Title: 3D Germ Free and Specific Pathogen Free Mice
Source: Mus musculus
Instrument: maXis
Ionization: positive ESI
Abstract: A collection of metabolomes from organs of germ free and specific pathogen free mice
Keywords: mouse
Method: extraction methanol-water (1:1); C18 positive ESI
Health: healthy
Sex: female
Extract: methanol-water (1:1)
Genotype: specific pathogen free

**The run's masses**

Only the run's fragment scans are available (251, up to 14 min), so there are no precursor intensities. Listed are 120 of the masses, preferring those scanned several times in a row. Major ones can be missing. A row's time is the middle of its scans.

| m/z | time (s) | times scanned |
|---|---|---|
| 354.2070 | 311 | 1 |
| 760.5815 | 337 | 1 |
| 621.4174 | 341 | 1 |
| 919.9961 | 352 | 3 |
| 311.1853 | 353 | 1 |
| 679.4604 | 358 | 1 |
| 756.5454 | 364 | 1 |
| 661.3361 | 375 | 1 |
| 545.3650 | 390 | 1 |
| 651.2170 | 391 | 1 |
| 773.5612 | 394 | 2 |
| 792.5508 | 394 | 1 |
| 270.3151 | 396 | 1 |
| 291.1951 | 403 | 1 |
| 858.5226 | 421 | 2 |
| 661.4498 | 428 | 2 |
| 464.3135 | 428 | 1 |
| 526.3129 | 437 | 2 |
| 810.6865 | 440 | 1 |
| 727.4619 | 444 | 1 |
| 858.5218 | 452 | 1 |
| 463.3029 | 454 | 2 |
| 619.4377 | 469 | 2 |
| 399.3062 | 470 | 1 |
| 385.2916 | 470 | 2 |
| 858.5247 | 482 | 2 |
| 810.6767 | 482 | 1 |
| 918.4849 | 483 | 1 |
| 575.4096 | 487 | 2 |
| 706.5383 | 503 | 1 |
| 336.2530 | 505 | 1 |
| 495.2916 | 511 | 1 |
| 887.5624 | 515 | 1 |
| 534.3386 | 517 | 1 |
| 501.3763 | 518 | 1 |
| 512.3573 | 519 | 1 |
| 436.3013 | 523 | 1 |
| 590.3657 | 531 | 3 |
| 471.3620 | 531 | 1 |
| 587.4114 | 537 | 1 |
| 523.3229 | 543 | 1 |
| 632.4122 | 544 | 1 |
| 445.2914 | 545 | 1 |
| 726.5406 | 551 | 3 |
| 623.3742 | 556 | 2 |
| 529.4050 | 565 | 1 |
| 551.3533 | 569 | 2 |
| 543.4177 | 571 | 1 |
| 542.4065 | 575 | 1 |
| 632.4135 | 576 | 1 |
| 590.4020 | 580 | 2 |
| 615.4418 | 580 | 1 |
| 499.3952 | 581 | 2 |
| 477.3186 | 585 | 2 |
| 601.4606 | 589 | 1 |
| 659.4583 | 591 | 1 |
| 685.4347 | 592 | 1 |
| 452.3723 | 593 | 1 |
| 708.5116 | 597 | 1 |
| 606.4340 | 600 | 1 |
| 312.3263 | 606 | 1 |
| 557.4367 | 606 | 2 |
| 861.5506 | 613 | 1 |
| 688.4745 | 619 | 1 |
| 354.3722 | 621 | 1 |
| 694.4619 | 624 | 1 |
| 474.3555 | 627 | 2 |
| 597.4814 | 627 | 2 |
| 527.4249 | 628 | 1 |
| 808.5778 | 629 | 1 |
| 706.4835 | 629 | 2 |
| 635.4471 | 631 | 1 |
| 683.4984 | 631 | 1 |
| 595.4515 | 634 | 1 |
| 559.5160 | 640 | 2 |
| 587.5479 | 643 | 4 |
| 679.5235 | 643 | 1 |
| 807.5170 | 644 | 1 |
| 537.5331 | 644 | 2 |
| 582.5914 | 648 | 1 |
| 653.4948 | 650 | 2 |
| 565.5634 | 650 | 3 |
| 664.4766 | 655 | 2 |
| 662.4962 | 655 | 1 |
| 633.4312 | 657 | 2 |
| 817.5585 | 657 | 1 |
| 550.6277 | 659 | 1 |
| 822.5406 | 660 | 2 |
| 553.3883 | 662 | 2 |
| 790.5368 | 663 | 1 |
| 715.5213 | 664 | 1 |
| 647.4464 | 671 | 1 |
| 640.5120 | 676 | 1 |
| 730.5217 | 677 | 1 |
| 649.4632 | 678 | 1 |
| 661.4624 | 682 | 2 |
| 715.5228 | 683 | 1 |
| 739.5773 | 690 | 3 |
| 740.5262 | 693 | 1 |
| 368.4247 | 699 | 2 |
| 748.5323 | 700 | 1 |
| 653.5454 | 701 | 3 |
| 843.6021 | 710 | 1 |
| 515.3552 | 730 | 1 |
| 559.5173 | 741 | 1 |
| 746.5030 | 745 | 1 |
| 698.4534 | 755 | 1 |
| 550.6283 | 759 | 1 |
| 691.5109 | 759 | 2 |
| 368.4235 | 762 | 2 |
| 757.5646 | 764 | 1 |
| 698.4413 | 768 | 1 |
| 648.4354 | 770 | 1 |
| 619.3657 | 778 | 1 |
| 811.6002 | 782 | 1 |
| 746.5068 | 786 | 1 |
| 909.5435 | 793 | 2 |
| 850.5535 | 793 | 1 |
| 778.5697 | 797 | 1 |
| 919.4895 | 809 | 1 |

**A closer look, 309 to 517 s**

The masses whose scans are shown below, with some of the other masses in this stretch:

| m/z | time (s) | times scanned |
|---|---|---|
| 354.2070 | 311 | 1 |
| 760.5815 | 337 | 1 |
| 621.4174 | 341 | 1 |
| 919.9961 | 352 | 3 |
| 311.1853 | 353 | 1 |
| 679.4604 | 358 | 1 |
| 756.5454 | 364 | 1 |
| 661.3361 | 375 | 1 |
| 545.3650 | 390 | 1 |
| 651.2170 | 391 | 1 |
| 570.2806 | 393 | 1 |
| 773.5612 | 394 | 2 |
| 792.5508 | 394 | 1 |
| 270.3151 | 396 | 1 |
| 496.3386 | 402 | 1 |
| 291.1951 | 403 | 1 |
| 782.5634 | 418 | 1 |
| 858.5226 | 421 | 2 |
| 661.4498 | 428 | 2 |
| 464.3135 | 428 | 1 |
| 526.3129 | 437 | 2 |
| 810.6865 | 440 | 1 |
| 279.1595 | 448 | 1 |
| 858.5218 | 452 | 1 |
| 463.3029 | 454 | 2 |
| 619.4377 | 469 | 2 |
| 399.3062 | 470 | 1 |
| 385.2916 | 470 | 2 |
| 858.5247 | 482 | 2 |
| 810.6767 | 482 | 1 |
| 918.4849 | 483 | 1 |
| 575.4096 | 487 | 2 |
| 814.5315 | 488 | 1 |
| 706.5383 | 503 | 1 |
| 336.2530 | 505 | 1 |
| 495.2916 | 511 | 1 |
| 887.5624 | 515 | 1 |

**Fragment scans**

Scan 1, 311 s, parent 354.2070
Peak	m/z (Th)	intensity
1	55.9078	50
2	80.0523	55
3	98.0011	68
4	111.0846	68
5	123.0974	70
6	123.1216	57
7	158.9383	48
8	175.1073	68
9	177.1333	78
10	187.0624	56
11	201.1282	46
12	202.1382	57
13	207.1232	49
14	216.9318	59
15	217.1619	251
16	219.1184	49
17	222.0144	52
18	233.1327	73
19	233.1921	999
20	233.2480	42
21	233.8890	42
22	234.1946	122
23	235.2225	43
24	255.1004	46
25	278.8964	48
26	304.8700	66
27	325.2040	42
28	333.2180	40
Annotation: Tentative composition C22H28NO3+. This scan alone may not settle the call.

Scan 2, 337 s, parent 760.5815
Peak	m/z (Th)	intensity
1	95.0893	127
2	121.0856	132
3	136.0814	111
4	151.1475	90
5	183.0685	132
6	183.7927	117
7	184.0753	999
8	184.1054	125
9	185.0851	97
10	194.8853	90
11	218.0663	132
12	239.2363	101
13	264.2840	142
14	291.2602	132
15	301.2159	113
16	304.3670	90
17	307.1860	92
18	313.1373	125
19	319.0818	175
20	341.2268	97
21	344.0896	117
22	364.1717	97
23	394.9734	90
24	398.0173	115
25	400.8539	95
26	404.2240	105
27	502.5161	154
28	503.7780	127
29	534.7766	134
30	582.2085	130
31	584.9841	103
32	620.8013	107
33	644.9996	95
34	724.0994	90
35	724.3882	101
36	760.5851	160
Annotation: Probably PC 34:1, C42H82NO8P, as [M+H]+.

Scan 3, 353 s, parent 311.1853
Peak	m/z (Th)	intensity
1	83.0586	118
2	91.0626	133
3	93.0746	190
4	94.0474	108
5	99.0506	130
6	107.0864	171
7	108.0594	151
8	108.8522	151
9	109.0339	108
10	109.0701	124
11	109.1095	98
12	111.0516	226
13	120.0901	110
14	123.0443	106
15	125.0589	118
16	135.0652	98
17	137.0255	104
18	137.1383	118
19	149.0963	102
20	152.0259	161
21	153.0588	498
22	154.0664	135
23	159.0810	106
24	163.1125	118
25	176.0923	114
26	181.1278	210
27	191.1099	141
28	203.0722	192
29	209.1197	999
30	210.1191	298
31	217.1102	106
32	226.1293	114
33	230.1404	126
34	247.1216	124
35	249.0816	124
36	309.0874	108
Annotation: Fragments with one fitting formula: 163.1125 C11H15O+, 149.0963 C10H13O+, 123.0443 C7H7O2+, 107.0864 C8H11+.

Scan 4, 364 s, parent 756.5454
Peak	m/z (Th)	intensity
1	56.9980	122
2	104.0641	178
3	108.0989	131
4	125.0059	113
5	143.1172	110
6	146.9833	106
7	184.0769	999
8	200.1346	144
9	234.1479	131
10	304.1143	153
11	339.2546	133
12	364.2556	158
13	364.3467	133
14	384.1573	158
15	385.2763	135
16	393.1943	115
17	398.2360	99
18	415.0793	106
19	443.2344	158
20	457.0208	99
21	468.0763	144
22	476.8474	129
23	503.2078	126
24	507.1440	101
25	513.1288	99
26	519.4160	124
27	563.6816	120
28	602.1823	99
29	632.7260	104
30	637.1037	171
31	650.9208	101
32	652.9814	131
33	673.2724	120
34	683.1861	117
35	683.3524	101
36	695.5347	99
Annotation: Tentative composition C40H80NNaO8P+. Another ion of the same compound would help confirm this.

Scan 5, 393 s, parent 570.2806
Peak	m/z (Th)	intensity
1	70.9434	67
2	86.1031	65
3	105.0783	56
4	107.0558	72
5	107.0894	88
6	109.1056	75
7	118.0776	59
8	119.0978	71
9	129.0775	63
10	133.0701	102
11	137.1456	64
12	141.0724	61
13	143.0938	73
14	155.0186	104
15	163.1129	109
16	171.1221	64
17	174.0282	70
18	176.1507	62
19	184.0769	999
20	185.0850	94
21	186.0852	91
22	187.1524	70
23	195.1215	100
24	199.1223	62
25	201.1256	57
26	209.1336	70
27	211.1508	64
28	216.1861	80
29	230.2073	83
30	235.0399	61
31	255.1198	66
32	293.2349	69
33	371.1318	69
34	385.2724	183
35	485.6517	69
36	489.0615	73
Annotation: Tentative composition C28H45NO9P+. Another ion of the same compound would help confirm this.

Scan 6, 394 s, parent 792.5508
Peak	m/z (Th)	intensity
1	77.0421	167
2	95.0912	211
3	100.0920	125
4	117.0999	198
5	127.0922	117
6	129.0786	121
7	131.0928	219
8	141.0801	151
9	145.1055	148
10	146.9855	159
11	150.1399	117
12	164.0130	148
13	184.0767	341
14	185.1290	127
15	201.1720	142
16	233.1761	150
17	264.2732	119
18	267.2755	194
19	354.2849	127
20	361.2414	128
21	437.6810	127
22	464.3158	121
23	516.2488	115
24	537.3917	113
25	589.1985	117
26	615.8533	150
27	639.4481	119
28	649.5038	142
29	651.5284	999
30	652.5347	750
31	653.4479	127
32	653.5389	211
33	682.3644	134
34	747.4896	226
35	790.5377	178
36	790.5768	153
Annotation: Tentative composition C45H79NO8P+.

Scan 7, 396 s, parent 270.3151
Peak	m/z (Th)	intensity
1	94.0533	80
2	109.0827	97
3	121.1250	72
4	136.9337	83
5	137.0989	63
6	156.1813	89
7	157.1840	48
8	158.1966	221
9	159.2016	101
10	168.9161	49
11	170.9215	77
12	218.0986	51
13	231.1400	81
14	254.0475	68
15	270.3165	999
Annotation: Tentative composition C18H40N+.

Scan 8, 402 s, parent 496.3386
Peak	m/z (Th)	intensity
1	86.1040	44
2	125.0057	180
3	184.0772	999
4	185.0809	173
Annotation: Ion formula C24H51NO7P+; adduct and structure open.

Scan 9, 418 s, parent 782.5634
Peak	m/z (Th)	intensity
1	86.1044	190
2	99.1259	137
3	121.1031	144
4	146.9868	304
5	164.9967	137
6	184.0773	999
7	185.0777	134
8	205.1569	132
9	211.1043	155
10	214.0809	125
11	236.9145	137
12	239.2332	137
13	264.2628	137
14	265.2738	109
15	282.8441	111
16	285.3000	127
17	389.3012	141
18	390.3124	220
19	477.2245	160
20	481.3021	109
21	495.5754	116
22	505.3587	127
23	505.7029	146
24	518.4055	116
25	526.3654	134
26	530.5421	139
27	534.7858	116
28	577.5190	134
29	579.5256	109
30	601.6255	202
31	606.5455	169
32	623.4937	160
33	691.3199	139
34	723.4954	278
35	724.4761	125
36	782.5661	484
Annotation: Tentative composition C44H81NO8P+. This scan alone may not settle the call.

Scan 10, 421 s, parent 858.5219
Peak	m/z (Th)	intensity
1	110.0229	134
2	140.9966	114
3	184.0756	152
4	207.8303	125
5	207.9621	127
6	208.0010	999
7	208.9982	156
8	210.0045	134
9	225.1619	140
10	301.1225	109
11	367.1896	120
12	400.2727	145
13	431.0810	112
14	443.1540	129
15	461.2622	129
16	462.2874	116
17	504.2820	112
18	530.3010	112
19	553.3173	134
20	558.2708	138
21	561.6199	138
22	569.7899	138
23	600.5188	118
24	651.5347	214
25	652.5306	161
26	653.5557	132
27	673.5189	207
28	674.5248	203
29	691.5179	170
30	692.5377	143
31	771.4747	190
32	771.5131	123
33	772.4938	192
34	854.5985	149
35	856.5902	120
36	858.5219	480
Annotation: Tentative composition C46H78NNaO10P+. Another ion of the same compound would help confirm this. Confidence 0.50.
Fragment ions:
  110.0229 = C5H4NO2+
  184.0756 = C12H10NO+
  207.9621 = C2H4NNaO7P+
  208.9982 = C7H7NaO4P+
  301.1225 = C21H17O2+
  553.3173 = C33H45O7+
  600.5188 = C35H70NO6+
  858.5219 = precursor

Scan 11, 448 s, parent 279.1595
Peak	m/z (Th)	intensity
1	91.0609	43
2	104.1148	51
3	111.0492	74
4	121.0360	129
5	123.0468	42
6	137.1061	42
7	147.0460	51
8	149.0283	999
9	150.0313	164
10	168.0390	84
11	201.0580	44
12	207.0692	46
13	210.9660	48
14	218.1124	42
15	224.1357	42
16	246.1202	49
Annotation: C16H23O4+; most likely C16H22O4 as [M+H]+. No structure assigned. Much of the strong signal is not assigned to this ion.

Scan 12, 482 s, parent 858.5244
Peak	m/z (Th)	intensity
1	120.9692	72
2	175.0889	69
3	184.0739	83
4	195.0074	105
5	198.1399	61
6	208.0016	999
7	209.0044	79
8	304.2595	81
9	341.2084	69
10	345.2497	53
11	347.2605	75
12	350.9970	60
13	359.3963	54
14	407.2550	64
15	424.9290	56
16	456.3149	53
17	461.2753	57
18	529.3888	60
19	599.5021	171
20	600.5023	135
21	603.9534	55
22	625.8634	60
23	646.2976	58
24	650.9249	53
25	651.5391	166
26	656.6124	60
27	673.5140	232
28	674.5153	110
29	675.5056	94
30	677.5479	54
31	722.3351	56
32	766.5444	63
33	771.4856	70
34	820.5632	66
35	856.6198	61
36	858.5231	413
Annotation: Tentatively the lipid PS 40:6 (C46H78NO10P, [M+Na]+). Confidence 0.57.
Fragment ions:
  120.9692 = C2H2O4P+
  304.2595 = C18H35NNaO+
  858.5231 = precursor

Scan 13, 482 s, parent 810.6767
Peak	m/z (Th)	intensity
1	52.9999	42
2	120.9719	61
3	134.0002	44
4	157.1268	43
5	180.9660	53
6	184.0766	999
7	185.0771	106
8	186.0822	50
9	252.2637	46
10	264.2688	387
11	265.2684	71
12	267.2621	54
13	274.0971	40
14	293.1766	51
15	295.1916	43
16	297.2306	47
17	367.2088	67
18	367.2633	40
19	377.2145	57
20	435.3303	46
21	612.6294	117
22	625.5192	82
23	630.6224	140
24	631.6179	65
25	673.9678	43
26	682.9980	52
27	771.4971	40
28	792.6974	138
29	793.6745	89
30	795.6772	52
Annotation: Fragments are those of a hexosylceramide. Mass fits HexCer 18:1;O2/24:1, C48H91NO8, as [M+H]+.
Fragment ions:
  184.0766 = C12H10NO+
  264.2688 = C18H34N+
  295.1916 = C17H27O4+
  367.2633 = C25H35O2+
  435.3303 = C23H47O7+
  612.6294 = C39H82NO3+
  631.6179 = C46H79+

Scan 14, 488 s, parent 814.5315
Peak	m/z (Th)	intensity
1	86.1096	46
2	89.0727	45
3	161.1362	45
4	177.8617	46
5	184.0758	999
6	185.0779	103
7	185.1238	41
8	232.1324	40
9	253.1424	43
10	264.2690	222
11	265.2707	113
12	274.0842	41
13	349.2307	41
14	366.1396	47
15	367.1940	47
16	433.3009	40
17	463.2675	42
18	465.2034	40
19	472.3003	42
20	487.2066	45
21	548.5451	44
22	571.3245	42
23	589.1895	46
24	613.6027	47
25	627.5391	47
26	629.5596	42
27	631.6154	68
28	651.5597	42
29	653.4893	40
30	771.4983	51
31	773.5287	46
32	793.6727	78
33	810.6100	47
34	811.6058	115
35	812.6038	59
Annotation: Tentative composition C45H78NNaO8P+. Another ion of the same compound would help confirm this. Confidence 0.81.
Fragment ions:
  184.0758 = C12H10NO+
  232.1324 = C14H18NO2+
  264.2690 = C18H34N+
  771.4983 = C43H73NaO8P+ (C2H5N lost)

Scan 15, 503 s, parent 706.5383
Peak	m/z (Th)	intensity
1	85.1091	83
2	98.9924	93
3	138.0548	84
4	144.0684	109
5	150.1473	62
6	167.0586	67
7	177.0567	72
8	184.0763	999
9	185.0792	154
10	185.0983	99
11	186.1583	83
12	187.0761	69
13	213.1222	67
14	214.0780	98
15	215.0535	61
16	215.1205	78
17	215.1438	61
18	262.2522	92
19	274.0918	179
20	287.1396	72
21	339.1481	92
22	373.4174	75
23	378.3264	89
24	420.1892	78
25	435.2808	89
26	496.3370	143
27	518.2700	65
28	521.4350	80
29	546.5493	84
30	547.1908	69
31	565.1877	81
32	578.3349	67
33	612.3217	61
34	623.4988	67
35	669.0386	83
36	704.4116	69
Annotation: Probably PC 30:0, C38H76NO8P, as [M+H]+. Confidence 0.74.
Fragment ions:
  138.0548 = C7H8NO2+
  184.0763 = C12H10NO+
  187.0761 = C12H11O2+
  215.1438 = C15H19O+
  262.2522 = C18H32N+
  287.1396 = C14H24O4P+
  496.3370 = C24H51NO7P+
  521.4350 = C29H62O5P+
  623.4988 = C34H72O7P+ (C4H5NO lost)

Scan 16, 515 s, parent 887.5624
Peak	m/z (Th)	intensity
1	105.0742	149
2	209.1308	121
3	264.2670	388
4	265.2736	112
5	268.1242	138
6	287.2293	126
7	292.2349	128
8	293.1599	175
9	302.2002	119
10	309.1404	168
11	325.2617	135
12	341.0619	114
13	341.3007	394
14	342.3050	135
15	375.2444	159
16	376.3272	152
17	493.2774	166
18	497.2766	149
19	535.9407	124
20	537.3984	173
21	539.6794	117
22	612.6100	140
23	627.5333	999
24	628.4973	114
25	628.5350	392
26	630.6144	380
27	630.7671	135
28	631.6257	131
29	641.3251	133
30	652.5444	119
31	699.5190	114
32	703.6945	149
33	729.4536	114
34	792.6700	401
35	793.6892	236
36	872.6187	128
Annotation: Probably PI 38:4, C47H83O13P, as [M+H]+.

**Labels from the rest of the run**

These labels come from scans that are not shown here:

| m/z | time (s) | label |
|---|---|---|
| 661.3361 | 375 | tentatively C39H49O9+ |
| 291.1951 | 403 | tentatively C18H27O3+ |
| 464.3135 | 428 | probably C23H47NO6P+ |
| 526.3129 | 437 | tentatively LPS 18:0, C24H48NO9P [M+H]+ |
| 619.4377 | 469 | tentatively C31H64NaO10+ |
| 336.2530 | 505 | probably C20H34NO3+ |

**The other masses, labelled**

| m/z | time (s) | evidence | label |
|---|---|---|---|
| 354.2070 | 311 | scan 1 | tentatively C22H28NO3+ |
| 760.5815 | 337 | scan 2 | likely PC 34:1, C42H82NO8P [M+H]+ |
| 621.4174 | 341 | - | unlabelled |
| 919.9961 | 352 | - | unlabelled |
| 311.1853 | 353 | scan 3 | unlabelled |
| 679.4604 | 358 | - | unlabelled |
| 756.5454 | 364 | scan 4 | tentatively C40H80NNaO8P+ |
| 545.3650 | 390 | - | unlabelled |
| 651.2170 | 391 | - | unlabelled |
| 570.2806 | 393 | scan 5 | tentatively C28H45NO9P+ |
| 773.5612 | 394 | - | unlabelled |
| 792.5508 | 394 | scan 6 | tentatively C45H79NO8P+ |
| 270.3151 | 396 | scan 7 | tentatively C18H40N+ |
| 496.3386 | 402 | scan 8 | probably C24H51NO7P+ |
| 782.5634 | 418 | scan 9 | tentatively C44H81NO8P+ |
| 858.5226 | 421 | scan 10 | tentatively C46H78NNaO10P+ |
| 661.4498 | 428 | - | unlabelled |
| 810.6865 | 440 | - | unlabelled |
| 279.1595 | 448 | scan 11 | probably C16H22O4 [M+H]+ (the spectrum may be mixed) |
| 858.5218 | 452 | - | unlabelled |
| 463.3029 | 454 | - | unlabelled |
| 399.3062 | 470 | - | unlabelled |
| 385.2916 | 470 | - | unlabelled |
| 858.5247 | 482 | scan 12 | tentatively PS 40:6, C46H78NO10P [M+Na]+ |
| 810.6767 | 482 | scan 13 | HexCer 18:1;O2/24:1, C48H91NO8 [M+H]+ |
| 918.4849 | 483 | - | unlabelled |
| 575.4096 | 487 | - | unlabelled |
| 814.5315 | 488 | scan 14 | tentatively C45H78NNaO8P+ |
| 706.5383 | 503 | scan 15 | likely PC 30:0, C38H76NO8P [M+H]+ |
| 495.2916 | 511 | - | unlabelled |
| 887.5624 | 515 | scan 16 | likely PI 38:4, C47H83O13P [M+H]+ |